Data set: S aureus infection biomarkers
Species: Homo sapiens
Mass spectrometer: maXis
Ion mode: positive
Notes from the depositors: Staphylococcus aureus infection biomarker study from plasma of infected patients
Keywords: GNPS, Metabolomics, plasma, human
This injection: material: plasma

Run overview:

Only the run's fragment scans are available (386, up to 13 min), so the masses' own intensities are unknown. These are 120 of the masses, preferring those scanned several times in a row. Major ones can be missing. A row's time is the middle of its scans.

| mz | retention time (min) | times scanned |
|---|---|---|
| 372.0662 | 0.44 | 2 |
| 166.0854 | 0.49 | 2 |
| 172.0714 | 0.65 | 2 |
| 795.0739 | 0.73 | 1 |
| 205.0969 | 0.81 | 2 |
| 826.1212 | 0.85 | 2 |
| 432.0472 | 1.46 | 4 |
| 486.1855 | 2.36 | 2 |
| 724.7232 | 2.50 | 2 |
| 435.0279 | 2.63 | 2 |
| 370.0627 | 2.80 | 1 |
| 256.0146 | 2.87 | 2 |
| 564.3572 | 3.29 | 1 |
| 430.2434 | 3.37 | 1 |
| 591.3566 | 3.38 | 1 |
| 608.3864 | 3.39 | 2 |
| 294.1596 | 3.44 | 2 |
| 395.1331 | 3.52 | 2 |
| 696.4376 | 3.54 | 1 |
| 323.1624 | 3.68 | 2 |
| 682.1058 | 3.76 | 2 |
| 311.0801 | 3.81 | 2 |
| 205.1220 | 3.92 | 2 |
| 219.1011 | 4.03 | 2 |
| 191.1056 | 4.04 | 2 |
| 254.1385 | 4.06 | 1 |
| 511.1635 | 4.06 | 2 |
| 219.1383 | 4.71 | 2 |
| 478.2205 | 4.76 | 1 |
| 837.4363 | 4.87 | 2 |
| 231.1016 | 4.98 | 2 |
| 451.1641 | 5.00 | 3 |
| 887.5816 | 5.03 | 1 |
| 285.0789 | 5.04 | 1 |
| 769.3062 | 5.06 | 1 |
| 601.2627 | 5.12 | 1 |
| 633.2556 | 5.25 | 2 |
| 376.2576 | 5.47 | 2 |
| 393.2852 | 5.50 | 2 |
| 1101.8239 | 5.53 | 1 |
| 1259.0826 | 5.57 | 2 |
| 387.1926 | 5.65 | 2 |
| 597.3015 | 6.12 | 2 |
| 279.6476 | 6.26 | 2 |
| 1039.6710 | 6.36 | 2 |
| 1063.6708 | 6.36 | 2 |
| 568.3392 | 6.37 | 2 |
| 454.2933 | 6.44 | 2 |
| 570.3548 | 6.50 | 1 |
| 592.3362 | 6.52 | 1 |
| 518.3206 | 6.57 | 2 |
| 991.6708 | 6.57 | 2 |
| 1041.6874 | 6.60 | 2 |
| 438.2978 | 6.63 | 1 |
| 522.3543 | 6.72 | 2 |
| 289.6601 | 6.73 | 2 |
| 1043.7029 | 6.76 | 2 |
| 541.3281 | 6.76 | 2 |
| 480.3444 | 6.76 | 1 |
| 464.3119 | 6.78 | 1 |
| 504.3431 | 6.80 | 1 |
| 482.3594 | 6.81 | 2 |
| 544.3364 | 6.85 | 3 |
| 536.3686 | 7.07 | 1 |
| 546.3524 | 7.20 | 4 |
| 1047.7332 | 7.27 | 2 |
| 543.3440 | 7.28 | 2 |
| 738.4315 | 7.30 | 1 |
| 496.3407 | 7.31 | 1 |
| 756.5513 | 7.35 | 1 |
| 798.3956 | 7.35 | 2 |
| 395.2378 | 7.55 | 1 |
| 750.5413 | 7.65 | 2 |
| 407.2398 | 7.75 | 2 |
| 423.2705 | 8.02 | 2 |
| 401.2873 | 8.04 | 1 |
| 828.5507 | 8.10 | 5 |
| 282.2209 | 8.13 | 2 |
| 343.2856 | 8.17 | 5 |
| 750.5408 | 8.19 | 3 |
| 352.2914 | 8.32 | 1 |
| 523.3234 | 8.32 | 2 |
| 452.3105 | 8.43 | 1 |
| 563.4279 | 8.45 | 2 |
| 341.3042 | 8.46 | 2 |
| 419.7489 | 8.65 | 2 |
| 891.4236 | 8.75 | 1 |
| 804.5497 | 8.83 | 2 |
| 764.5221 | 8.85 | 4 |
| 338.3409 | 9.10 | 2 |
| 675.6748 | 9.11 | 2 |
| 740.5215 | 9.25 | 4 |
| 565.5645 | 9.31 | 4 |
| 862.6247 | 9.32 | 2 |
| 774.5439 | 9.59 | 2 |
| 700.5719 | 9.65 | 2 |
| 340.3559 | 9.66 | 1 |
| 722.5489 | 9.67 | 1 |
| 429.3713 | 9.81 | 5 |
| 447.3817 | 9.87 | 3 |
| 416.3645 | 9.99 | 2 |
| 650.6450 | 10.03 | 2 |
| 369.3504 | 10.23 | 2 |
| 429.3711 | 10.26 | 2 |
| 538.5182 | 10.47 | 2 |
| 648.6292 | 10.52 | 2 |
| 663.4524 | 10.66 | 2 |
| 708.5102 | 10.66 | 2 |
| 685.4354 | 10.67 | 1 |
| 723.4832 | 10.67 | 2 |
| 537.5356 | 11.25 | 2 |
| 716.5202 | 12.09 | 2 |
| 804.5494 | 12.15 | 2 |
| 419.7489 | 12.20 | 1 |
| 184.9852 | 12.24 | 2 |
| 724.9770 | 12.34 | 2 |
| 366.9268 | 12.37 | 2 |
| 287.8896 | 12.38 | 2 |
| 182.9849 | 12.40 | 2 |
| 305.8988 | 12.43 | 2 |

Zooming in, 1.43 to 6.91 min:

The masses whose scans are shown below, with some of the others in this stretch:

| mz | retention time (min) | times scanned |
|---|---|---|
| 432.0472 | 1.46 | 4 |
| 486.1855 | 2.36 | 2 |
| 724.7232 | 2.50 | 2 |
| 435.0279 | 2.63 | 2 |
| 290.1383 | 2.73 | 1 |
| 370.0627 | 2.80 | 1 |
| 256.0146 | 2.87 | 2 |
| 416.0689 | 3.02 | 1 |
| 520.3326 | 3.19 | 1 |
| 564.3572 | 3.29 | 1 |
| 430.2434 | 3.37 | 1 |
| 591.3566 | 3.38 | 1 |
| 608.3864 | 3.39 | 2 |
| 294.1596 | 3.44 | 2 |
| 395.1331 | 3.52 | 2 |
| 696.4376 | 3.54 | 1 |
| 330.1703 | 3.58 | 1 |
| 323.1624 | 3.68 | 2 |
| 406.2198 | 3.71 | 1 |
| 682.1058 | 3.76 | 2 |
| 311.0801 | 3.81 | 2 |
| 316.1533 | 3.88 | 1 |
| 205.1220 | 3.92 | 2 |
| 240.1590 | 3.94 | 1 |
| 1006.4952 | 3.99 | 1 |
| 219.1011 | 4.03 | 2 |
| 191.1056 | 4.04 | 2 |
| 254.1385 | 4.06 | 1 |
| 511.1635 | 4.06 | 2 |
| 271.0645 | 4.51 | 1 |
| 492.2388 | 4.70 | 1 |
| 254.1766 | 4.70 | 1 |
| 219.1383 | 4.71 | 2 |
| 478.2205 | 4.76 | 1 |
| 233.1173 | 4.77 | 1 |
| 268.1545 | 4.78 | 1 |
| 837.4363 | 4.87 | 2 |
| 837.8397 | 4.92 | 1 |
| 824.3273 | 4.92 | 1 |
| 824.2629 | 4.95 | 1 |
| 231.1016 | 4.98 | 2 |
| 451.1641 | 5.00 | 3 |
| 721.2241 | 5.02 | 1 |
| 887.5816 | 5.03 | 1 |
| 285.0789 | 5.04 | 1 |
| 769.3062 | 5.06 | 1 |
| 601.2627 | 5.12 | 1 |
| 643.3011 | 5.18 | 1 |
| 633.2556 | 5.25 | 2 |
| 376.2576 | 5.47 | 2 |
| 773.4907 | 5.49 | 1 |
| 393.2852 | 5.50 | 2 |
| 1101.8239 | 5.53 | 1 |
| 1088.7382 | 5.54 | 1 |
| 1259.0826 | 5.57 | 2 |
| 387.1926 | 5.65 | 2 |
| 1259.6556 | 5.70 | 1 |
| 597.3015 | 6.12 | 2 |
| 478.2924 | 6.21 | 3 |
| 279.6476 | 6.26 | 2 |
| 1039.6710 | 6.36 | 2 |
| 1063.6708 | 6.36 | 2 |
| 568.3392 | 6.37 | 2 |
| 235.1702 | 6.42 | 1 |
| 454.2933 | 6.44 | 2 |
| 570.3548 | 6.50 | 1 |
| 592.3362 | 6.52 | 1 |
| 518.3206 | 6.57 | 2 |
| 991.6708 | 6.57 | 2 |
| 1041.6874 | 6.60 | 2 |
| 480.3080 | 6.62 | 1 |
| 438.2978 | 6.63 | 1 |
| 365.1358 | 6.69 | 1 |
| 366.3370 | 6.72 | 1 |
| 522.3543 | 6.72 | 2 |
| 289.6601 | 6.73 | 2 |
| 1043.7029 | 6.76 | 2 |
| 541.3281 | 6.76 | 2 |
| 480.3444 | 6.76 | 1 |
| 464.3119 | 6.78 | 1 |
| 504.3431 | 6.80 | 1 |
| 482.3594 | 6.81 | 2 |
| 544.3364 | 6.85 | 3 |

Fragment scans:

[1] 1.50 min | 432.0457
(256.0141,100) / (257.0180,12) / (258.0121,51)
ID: Best ion formula, uncertain: C15H16Cl2N5O6+.
Fragment ions:
m/z 256.0141 C9H8Cl2N5+
Ranked candidates:
0.07 Nc1nnc(-c2cccc(Cl)c2Cl)c(NC2OC(C(=O)O)C(O)C(O)C2O)n1 as [M+H]+
0.04 Nc1nc(N)[n+](C2OC(C(=O)O)C(O)C(O)C2O)nc1-c1cccc(Cl)c1Cl as [M]+
0.89 something else

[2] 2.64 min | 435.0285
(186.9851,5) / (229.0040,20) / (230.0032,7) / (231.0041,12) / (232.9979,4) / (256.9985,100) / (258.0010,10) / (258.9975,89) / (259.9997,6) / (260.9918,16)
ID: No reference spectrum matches. Formula: undetermined. Neutral losses: C6H8O6 to 258.9975.

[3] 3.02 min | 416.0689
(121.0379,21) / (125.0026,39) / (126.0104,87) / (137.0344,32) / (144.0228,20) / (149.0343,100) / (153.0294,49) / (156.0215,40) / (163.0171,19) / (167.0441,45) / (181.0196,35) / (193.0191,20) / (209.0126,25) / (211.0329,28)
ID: C14H18N5O6S2+; most likely C14H17N5O6S2 as [M+H]+. No structure assigned.
Fragment ions:
m/z 209.0126 C7H5N4O2S+
m/z 167.0441 C7H7N2O3+
m/z 156.0215 C5H6N3OS+
m/z 153.0294 C6H5N2O3+
m/z 149.0343 C7H5N2O2+
m/z 144.0228 C4H6N3OS+
m/z 137.0344 C6H5N2O2+
Ranked candidates for C14H17N5O6S2 [M+H]+:
0.06 CON=C(C(=O)NC(C(=O)O)C1NC(C(=O)O)=C(C)CS1)c1csc(N)n1 (in silico)
0.05 CON=C(C(=O)NC1C(=O)N2C1SCC(CO)C2C(=O)O)c1csc(N)n1 (in silico)
0.04 CON=C(C(=O)NC(C(=O)OC)C1NC(C(=O)O)=CCS1)c1csc(N)n1
0.03 CON=C(C(=O)NC(C(=O)O)C1NC2C(=O)OCC2CS1)c1csc(N)n1
0.82 something else

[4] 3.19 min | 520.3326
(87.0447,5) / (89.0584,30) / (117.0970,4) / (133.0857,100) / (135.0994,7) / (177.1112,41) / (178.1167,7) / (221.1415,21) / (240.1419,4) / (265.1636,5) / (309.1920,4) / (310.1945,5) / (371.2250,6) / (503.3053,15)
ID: Ion formula C22H50NO12+; adduct and structure open. Likely class: Organooxygen compounds.
Fragment ions:
m/z 503.3053 C22H47O12+ loss of NH3
m/z 371.2250 C16H35O9+
m/z 265.1636 C12H25O6+
m/z 240.1419 C9H22NO6+
m/z 221.1415 C13H19NO2+•
m/z 177.1112 C8H17O4+
m/z 133.0857 C6H13O3+
m/z 89.0584 C4H9O2+
m/z 87.0447 C4H7O2+

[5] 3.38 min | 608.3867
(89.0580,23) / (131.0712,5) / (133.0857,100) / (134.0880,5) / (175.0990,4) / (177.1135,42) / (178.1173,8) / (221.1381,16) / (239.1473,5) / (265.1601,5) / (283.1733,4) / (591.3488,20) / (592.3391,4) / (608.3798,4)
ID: Ion formula C26H58NO14+; adduct and structure open. Likely class: Organooxygen compounds.
Fragment ions:
m/z 608.3798 C26H58NO14+ precursor
m/z 283.1733 C12H27O7+
m/z 239.1473 C10H23O6+
m/z 221.1381 C10H21O5+
m/z 177.1135 C11H15NO+•
m/z 133.0857 C6H13O3+

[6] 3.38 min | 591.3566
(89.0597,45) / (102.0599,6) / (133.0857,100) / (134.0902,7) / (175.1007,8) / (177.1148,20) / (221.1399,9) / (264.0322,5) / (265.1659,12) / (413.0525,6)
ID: Likely HO-PEG13-OH, OCCOCCOCCOCCOCCOCCOCCOCCOCCOCCOCCOCCOCCO (C26H54O14, [M+H]+). This scan alone may not settle the call.
Fragment ions:
m/z 133.0857 C6H13O3+ (piece *CCOCCOCCO)
m/z 89.0597 C4H9O2+ (piece *CCOCCO)
Ranked candidates for C26H54O14 [M+H]+:
0.79 HO-PEG13-OH, OCCOCCOCCOCCOCCOCCOCCOCCOCCOCCOCCOCCOCCO
0.21 something else

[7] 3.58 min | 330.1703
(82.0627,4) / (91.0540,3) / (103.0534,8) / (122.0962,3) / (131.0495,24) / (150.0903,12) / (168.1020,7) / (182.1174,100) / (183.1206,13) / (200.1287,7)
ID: C19H24NO4+; most likely C19H23NO4 as [M+H]+. No structure assigned. Likely class: Cinnamic acids and derivatives.
Fragment ions:
m/z 200.1287 C10H18NO3+
m/z 182.1174 C10H16NO2+
m/z 168.1020 C9H14NO2+
m/z 150.0903 C9H12NO+
m/z 131.0495 C9H7O+
m/z 103.0534 C8H7+
Ranked candidates for C19H23NO4 [M+H]+:
0.49 Methylecgonine cinnamate, COC(=O)C1C(OC(=O)C=Cc2ccccc2)CC2CCC1N2C
0.51 something else

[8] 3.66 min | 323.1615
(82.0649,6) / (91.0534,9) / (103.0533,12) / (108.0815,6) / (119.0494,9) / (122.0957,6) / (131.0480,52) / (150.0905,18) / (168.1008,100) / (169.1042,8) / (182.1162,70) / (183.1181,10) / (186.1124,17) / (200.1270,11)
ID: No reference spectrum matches. Formula: undetermined. Small ions: 122.0957 C8H12N+, 103.0533 C8H7+, 91.0534 C7H7+, 82.0649 C5H8N+.

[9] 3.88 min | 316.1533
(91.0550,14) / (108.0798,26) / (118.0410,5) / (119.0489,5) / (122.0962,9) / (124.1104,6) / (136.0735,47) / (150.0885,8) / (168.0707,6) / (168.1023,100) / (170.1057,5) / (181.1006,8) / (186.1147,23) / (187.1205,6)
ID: Ion formula C18H22NO4+; adduct and structure open.
Fragment ions:
m/z 181.1006 C14H13+
m/z 168.1023 C9H14NO2+
m/z 122.0962 C8H12N+
m/z 119.0489 C8H7O+
m/z 108.0798 C7H10N+
Ranked candidates for C18H21NO4 [M+H]+:
0.25 CN1C2CCC1C(C(=O)O)C(OC(=O)C=Cc1ccccc1)C2
0.05 COC(=O)C1C2CCC(CC1OC(=O)C=Cc1ccccc1)N2 (in silico)
0.70 something else

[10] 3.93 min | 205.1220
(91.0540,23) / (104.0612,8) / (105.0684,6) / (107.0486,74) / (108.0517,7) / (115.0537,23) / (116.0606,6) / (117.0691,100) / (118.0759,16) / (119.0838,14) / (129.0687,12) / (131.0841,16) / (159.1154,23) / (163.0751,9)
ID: Ion formula C13H17O2+; adduct and structure open. Likely class: Phenylpropanoic acids.
Fragment ions:
m/z 163.0751 C10H11O2+ loss of C3H6
m/z 159.1154 C12H15+ loss of CH2O2
m/z 131.0841 C10H11+ loss of C3H6O2
m/z 129.0687 C10H9+ loss of C3H8O2
m/z 117.0691 C9H9+ loss of C4H8O2
m/z 115.0537 C9H7+ loss of C4H10O2
m/z 107.0486 C7H7O+ loss of C6H10O
m/z 105.0684 C8H9+
m/z 91.0540 C7H7+

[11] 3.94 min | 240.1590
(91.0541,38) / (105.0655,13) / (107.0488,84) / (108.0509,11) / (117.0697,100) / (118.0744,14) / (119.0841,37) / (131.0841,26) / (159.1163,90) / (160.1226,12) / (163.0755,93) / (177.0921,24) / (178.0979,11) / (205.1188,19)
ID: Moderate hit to 2-Hydroxyibuprofen, CC(C(=O)O)c1ccc(CC(C)(C)O)cc1; C13H18O3 as [M+NH4]+. The formula is firmer than the structure. (Phenylpropanoic acids).
Fragment ions:
m/z 163.0755 C10H11O2+
m/z 159.1163 C12H15+
m/z 131.0841 C10H11+
m/z 119.0841 C9H11+
m/z 117.0697 C9H9+
m/z 107.0488 C7H7O+
m/z 91.0541 C7H7+

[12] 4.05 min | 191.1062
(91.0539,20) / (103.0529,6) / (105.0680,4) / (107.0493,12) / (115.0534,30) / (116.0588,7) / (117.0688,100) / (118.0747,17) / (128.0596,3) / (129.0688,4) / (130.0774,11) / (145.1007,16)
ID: Ion formula C12H15O2+; adduct and structure open.
Fragment ions:
m/z 145.1007 C11H13+ loss of CH2O2
m/z 130.0774 C10H10+•
m/z 129.0688 C10H9+ loss of C2H6O2
m/z 117.0688 C9H9+ loss of C3H6O2
m/z 115.0534 C9H7+ loss of C3H8O2
m/z 107.0493 C7H7O+ loss of C5H8O
m/z 103.0529 C8H7+ loss of C4H8O2
m/z 91.0539 C7H7+

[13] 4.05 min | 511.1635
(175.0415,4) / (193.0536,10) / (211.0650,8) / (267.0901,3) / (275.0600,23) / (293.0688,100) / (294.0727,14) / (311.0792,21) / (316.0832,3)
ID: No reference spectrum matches. Candidate ion formulas, none certain: C25H27N4O6S+ 0.08.

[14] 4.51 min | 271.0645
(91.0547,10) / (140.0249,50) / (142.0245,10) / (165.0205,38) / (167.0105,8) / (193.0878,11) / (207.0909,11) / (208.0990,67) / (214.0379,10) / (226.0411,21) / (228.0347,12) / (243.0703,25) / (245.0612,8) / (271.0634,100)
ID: C15H12ClN2O+; most likely C15H11ClN2O as [M+H]+. No structure assigned. Likely class: Benzodiazepines.
Fragment ions:
m/z 271.0634 C15H12ClN2O+ precursor
m/z 226.0411 C14H9ClN+ loss of CH3NO
m/z 208.0990 C14H12N2+•
m/z 207.0909 C14H11N2+ loss of CHClO
m/z 193.0878 C14H11N+•
m/z 165.0205 C8H6ClN2+
m/z 140.0249 C7H7ClN+
m/z 91.0547 C7H7+

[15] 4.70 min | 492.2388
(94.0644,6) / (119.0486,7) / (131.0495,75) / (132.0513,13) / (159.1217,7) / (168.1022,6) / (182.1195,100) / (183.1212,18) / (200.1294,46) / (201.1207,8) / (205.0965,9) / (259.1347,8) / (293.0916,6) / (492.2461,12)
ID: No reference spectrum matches. Formula: undetermined. Small ions: 168.1022 C9H14NO2+, 94.0644 C6H8N+.

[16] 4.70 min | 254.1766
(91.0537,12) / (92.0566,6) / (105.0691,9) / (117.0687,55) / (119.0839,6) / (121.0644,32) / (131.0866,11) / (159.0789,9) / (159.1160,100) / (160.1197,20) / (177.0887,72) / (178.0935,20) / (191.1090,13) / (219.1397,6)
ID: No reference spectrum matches. Formula: undetermined.

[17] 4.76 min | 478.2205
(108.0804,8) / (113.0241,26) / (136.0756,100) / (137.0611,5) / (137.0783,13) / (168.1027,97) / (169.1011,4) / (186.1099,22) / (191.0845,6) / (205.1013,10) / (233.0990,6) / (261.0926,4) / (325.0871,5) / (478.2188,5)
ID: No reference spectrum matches. Formula: undetermined. Small ions: 136.0756 C8H10NO+, 108.0804 C7H10N+.

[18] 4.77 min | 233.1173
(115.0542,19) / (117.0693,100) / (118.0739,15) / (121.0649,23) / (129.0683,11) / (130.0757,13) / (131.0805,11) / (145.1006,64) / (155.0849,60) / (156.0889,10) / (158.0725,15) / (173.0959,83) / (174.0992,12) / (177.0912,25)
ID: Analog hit: Ibuprofen carboxy acid | CC(Cc1ccc(C(C)C(=O)O)cc1)C(=O)O | [M+H-H2O]+ | delta +14.0157 | +CH2. That gives C14H17O3+. Suggests one more CH2 (methylated form or homolog). The link is tentative.
Fragment ions:
m/z 177.0912 C11H13O2+ loss of C3H4O
m/z 173.0959 C12H13O+ loss of C2H4O2
m/z 158.0725 C11H10O+•
m/z 155.0849 C12H11+ loss of C2H6O3
m/z 145.1006 C11H13+ loss of C3H4O3
m/z 121.0649 C8H9O+
m/z 117.0693 C9H9+
m/z 115.0542 C9H7+

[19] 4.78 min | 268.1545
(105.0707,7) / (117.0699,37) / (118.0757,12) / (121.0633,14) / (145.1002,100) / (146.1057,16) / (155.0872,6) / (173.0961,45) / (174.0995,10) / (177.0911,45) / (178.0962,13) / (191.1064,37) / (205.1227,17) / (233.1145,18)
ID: C14H22NO4+; most likely C14H18O4 as [M+NH4]+. No structure assigned.
Fragment ions:
m/z 205.1227 C13H17O2+ loss of CH5NO2
m/z 191.1064 C12H15O2+ loss of C2H7NO2
m/z 177.0911 C11H13O2+ loss of C3H9NO2
m/z 173.0961 C12H13O+
m/z 145.1002 C11H13+
m/z 121.0633 C8H9O+
m/z 117.0699 C9H9+
Ranked candidates for C14H18O4 [M+NH4]+:
0.20 COC(=O)C(C)c1ccc(CC(C)C(=O)O)cc1 (in silico)
0.80 something else

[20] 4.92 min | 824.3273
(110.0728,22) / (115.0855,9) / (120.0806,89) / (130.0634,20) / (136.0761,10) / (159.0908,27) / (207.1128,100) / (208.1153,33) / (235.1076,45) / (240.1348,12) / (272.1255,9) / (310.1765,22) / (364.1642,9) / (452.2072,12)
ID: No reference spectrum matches. Formula: undetermined. Small ions: 159.0908 C10H11N2+, 136.0761 C8H10NO+, 120.0806 C8H10N+, 115.0855 C5H11N2O+.

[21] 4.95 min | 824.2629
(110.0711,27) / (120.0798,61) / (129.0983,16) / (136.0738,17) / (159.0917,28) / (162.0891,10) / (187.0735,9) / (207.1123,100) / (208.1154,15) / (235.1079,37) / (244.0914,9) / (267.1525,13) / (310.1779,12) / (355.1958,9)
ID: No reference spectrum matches. Formula: undetermined. Small ions: 120.0798 C8H10N+.

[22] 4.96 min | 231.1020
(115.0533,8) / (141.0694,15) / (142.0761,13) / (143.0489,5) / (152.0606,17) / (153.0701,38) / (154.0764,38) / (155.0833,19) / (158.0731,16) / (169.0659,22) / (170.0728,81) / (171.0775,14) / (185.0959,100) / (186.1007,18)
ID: C14H15O3+; most likely C14H14O3 as [M+H]+. No structure assigned. Likely class: Naphthalenes.
Fragment ions:
m/z 185.0959 C13H13O+ loss of CH2O2
m/z 170.0728 C12H10O+•
m/z 158.0731 C11H10O+•
m/z 154.0764 C12H10+•
m/z 153.0701 C12H9+ loss of C2H6O3
m/z 152.0606 C12H8+•
m/z 143.0489 C10H7O+ loss of C4H8O2
m/z 142.0761 C11H10+•
m/z 141.0694 C11H9+ loss of C3H6O3
m/z 115.0533 C9H7+

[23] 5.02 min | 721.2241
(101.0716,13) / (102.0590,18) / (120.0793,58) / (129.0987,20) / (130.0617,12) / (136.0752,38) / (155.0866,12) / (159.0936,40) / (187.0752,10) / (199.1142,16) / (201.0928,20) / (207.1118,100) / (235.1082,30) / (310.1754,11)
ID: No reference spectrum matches. Formula: undetermined. Small ions: 101.0716 C4H9N2O+.

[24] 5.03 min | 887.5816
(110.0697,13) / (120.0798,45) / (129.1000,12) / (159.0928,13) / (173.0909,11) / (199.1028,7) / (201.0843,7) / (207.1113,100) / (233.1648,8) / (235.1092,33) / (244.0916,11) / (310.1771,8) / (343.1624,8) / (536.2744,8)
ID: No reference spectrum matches. Formula: undetermined. Small ions: 173.0909 C7H13N2O3+, 120.0798 C8H10N+.

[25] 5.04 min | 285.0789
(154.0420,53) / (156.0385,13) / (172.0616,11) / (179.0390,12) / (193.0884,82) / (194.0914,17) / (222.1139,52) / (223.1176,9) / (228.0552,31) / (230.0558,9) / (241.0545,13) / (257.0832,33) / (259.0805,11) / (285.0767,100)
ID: C16H14ClN2O+; most likely C16H13ClN2O as [M+H]+. No structure assigned. Likely class: Benzodiazepines.
Fragment ions:
m/z 285.0767 C16H14ClN2O+ precursor
m/z 257.0832 C15H14ClN2+ loss of CO
m/z 228.0552 C14H11ClN+ loss of C2H3NO
m/z 222.1139 C15H14N2+•
m/z 193.0884 C14H11N+•
m/z 172.0616 C10H8N2O+•
m/z 154.0420 C8H9ClN+

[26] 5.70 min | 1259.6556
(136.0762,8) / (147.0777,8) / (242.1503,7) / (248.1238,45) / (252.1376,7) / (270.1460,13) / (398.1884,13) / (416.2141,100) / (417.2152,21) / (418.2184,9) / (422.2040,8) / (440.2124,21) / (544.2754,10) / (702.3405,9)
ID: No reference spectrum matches. Formula: undetermined. Small ions: 136.0762 C8H10NO+.

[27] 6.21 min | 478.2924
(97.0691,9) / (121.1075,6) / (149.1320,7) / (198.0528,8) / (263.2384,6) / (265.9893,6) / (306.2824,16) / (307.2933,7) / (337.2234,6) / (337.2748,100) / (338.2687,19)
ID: [M+H]+ of LPE 18:2, C23H44NO7P (rule-based lipid annotation).
Fragment ions:
m/z 338.2687 C20H36NO3+
m/z 337.2748 C21H37O3+
m/z 198.0528 C5H13NO5P+
m/z 149.1320 C11H17+

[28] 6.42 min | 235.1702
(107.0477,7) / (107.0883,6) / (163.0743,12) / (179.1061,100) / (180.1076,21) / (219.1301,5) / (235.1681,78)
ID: Likely 3,5-Ditert-butyl-4-hydroxybenzaldehyde, CC(C)(C)c1cc(C=O)cc(C(C)(C)C)c1O (C15H22O2, [M+H]+).
Fragment ions:
m/z 235.1681 C15H23O2+ precursor
m/z 179.1061 C11H15O2+ (piece *c1cc(C=O)cc(C(C)(C)C)c1O)
m/z 163.0743 C10H11O2+ loss of C5H12
m/z 107.0477 C7H7O+
Ranked candidates for C15H22O2 [M+H]+:
0.89 3,5-Ditert-butyl-4-hydroxybenzaldehyde, CC(C)(C)c1cc(C=O)cc(C(C)(C)C)c1O
0.05 3,5-Di-tert-butylsalicylaldehyde, CC(C)(C)c1cc(C=O)c(O)c(C(C)(C)C)c1
0.06 something else

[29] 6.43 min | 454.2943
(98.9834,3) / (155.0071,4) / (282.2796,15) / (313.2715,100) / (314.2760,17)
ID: lysophosphatidylethanolamine; LPE 16:0; C21H44NO7P; [M+H]+.
Fragment ions:
m/z 313.2715 C19H37O3+
m/z 282.2796 C18H36NO+

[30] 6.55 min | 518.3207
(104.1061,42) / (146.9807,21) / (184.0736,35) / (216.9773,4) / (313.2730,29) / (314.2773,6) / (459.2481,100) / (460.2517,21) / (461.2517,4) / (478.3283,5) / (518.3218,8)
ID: C24H50NO7P, [M+Na]+: LPC 16:0 or an isomer (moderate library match). (lysophosphatidylcholine).
Fragment ions:
m/z 518.3218 C24H50NNaO7P+ precursor
m/z 459.2481 C21H41NaO7P+ loss of C3H9N
m/z 313.2730 C19H37O3+
m/z 146.9807 C2H5NaO4P+
m/z 104.1061 C5H14NO+

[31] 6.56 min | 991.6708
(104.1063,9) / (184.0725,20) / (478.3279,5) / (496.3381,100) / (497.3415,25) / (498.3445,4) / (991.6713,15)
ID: Comes out with scan 30, and the two masses fit one molecule, C24H50NO7P, as [M+Na]+ there and [2M+H]+ here. That would make the ion C48H101N2O14P2+.
Fragment ions:
m/z 991.6713 C48H101N2O14P2+ precursor
m/z 184.0725 C5H15NO4P+
m/z 104.1063 C5H14NO+

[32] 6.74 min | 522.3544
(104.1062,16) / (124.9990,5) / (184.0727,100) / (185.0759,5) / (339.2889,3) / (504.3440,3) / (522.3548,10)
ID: LPC 18:1, C26H52NO7P, [M+H]+; lysophosphatidylcholine by its class-specific fragments.
Fragment ions:
m/z 522.3548 C26H53NO7P+ precursor
m/z 184.0727 C5H15NO4P+
m/z 124.9990 C2H6O4P+
m/z 104.1062 C5H14NO+

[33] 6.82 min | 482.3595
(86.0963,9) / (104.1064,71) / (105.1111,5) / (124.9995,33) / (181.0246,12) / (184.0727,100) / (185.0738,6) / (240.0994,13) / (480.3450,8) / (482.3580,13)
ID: C24H52NO6P, [M+H]+: LPC O-16:0 or an isomer (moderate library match). Belongs to ether lysophosphatidylcholine.
Fragment ions:
m/z 482.3580 C24H53NO6P+ precursor
m/z 240.0994 C8H19NO5P+
m/z 184.0727 C5H15NO4P+
m/z 181.0246 C5H10O5P+
m/z 124.9995 C2H6O4P+
m/z 104.1064 C5H14NO+

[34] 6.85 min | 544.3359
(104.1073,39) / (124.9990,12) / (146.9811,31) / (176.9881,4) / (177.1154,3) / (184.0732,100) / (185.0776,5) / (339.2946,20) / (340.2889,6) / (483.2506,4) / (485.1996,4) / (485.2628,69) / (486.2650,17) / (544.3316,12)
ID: Ion formula C26H52NNaO7P+; adduct and structure open. Likely class: Glycerophospholipids.
Fragment ions:
m/z 544.3316 C26H52NNaO7P+ precursor
m/z 485.2628 C23H43NaO7P+ loss of C3H9N
m/z 146.9811 C2H5NaO4P+
m/z 104.1073 C5H14NO+

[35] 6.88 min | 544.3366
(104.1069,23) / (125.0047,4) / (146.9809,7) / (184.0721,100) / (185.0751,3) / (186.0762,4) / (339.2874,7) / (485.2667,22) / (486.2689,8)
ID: Ion formula C26H52NNaO7P+; adduct and structure open. Likely class: Glycerophospholipids.
Fragment ions:
m/z 146.9809 C2H5NaO4P+
m/z 104.1069 C5H14NO+

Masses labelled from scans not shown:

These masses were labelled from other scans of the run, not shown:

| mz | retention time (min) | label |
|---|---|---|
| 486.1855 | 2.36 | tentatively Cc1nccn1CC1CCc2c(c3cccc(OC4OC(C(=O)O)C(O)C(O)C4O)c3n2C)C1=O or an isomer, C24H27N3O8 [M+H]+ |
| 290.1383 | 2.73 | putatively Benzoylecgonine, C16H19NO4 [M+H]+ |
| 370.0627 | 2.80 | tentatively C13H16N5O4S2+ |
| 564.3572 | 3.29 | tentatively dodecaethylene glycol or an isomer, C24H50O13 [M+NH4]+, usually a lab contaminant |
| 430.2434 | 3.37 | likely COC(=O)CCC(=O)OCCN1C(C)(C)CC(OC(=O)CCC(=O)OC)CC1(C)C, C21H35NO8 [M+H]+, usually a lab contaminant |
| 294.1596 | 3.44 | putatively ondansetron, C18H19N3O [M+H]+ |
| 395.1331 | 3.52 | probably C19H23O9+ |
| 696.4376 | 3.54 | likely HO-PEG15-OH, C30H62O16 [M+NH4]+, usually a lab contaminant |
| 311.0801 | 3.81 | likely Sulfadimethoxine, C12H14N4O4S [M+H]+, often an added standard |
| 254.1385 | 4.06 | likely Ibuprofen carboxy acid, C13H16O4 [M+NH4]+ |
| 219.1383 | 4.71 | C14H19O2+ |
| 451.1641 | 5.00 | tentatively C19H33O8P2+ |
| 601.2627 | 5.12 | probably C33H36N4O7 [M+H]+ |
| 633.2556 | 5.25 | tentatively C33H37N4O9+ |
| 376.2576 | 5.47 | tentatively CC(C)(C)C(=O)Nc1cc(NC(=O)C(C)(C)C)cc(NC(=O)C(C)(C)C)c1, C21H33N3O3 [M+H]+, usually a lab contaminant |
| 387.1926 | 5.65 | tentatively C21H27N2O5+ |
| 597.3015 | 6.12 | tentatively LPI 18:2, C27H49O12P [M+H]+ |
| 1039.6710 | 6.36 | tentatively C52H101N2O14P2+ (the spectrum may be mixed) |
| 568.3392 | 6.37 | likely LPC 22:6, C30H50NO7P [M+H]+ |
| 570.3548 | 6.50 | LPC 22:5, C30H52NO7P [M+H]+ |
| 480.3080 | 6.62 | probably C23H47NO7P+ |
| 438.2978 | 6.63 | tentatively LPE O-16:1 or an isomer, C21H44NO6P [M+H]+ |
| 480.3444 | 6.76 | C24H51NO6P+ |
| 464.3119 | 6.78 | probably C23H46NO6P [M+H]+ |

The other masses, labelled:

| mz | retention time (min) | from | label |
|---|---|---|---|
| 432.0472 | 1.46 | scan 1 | tentatively C15H16Cl2N5O6+ |
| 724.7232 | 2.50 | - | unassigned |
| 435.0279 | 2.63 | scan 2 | unassigned |
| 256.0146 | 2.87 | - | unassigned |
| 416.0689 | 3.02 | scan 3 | probably C14H17N5O6S2 [M+H]+ |
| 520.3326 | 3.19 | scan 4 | C22H50NO12+, in a PEG-type series, so probably a contaminant |
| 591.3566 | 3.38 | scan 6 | likely HO-PEG13-OH, C26H54O14 [M+H]+, usually a lab contaminant |
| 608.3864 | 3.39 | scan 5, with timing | probably [M+NH4]+ of the molecule that gives 591.3566 (likely HO-PEG13-OH), usually a lab contaminant |
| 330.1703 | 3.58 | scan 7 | probably C19H23NO4 [M+H]+ |
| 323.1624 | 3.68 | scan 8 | unassigned |
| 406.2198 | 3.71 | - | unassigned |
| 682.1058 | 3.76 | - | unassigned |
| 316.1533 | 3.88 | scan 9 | C18H22NO4+ |
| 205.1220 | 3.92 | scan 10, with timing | probably [M+H-H2O]+ of the molecule that gives 240.1590 (tentatively 2-Hydroxyibuprofen or an isomer) |
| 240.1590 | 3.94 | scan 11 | tentatively 2-Hydroxyibuprofen or an isomer, C13H18O3 [M+NH4]+ |
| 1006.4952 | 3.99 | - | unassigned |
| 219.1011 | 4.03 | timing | probably [M+H-H2O]+ of the molecule that gives 254.1385 (likely Ibuprofen carboxy acid) |
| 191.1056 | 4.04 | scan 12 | C12H15O2+ |
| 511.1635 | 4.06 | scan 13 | unassigned |
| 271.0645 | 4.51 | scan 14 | probably C15H11ClN2O [M+H]+ |
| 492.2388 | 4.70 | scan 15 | unassigned |
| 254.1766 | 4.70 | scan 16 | unassigned |
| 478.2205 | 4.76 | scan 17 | unassigned |
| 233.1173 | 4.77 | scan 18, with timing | probably [M+H-H2O]+ of the molecule that gives 268.1545 (C14H18O4) |
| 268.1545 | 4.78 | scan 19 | probably C14H18O4 [M+NH4]+ |
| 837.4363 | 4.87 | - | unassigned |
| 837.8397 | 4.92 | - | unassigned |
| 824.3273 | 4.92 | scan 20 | unassigned |
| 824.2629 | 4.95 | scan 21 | unassigned |
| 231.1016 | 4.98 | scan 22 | probably C14H14O3 [M+H]+ |
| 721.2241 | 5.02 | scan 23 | unassigned |
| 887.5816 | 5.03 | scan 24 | unassigned |
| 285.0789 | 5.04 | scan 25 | probably C16H13ClN2O [M+H]+ |
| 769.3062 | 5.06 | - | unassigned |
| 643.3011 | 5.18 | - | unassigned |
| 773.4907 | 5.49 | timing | probably [2M+Na]+ of the molecule that gives 376.2576 (C21H33N3O3), usually a lab contaminant |
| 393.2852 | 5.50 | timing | probably [M+NH4]+ of the molecule that gives 376.2576 (C21H33N3O3), usually a lab contaminant |
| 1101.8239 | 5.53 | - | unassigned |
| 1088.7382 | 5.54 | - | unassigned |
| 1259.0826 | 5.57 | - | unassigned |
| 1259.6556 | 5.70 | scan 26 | unassigned |
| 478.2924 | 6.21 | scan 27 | LPE 18:2, C23H44NO7P [M+H]+ |
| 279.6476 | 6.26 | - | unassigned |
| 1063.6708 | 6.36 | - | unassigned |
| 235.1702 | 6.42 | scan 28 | likely 3,5-Ditert-butyl-4-hydroxybenzaldehyde, C15H22O2 [M+H]+, usually a lab contaminant |
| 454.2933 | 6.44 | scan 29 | LPE 16:0, C21H44NO7P [M+H]+ |
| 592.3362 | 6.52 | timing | probably [M+Na]+ of the molecule that gives 570.3548 (LPC 22:5) |
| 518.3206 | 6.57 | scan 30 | tentatively LPC 16:0 or an isomer, C24H50NO7P [M+Na]+ |
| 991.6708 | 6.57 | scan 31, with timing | probably [2M+H]+ of the molecule that gives 518.3206 (tentatively LPC 16:0 or an isomer) |
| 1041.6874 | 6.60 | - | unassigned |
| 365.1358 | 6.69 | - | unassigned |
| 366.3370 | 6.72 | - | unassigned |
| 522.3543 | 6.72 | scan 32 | LPC 18:1, C26H52NO7P [M+H]+ |
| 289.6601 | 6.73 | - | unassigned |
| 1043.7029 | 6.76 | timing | probably [2M+H]+ of the molecule that gives 522.3543 (LPC 18:1) |
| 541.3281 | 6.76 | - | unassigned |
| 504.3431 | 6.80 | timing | probably [M+Na]+ of the molecule that gives 482.3594 (tentatively LPC O-16:0 or an isomer) |
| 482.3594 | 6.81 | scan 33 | tentatively LPC O-16:0 or an isomer, C24H52NO6P [M+H]+ |
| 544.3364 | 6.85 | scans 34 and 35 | C26H52NNaO7P+ |

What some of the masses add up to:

- At 3.38 min, 2 masses probably come from one molecule, likely HO-PEG13-OH (C26H54O14), usually a lab contaminant: 591.3566 [M+H]+ and 608.3864 [M+NH4]+.
- At 3.94 min, 2 masses probably come from one molecule, tentatively 2-Hydroxyibuprofen or an isomer (C13H18O3): 240.1590 [M+NH4]+ and 205.1220 [M+H-H2O]+.
- At 4.06 min, 2 masses probably come from one molecule, likely Ibuprofen carboxy acid (C13H16O4): 254.1385 [M+NH4]+ and 219.1011 [M+H-H2O]+.
- At 4.78 min, 2 masses probably come from one molecule, C14H18O4: 268.1545 [M+NH4]+ and 233.1173 [M+H-H2O]+.
- At 5.47 min, 3 masses probably come from one molecule, tentatively CC(C)(C)C(=O)Nc1cc(NC(=O)C(C)(C)C)cc(NC(=O)C(C)(C)C)c1 (C21H33N3O3), usually a lab contaminant: 376.2576 [M+H]+, 393.2852 [M+NH4]+ and 773.4907 [2M+Na]+.
- At 6.50 min, 2 masses probably come from one molecule, LPC 22:5 (C30H52NO7P): 570.3548 [M+H]+ and 592.3362 [M+Na]+.
- At 6.57 min, 2 masses probably come from one molecule, tentatively LPC 16:0 or an isomer (C24H50NO7P): 518.3206 [M+Na]+ and 991.6708 [2M+H]+.
- At 6.72 min, 2 masses probably come from one molecule, LPC 18:1 (C26H52NO7P): 522.3543 [M+H]+ and 1043.7029 [2M+H]+.
- At 6.81 min, 2 masses probably come from one molecule, tentatively LPC O-16:0 or an isomer (C24H52NO6P): 482.3594 [M+H]+ and 504.3431 [M+Na]+.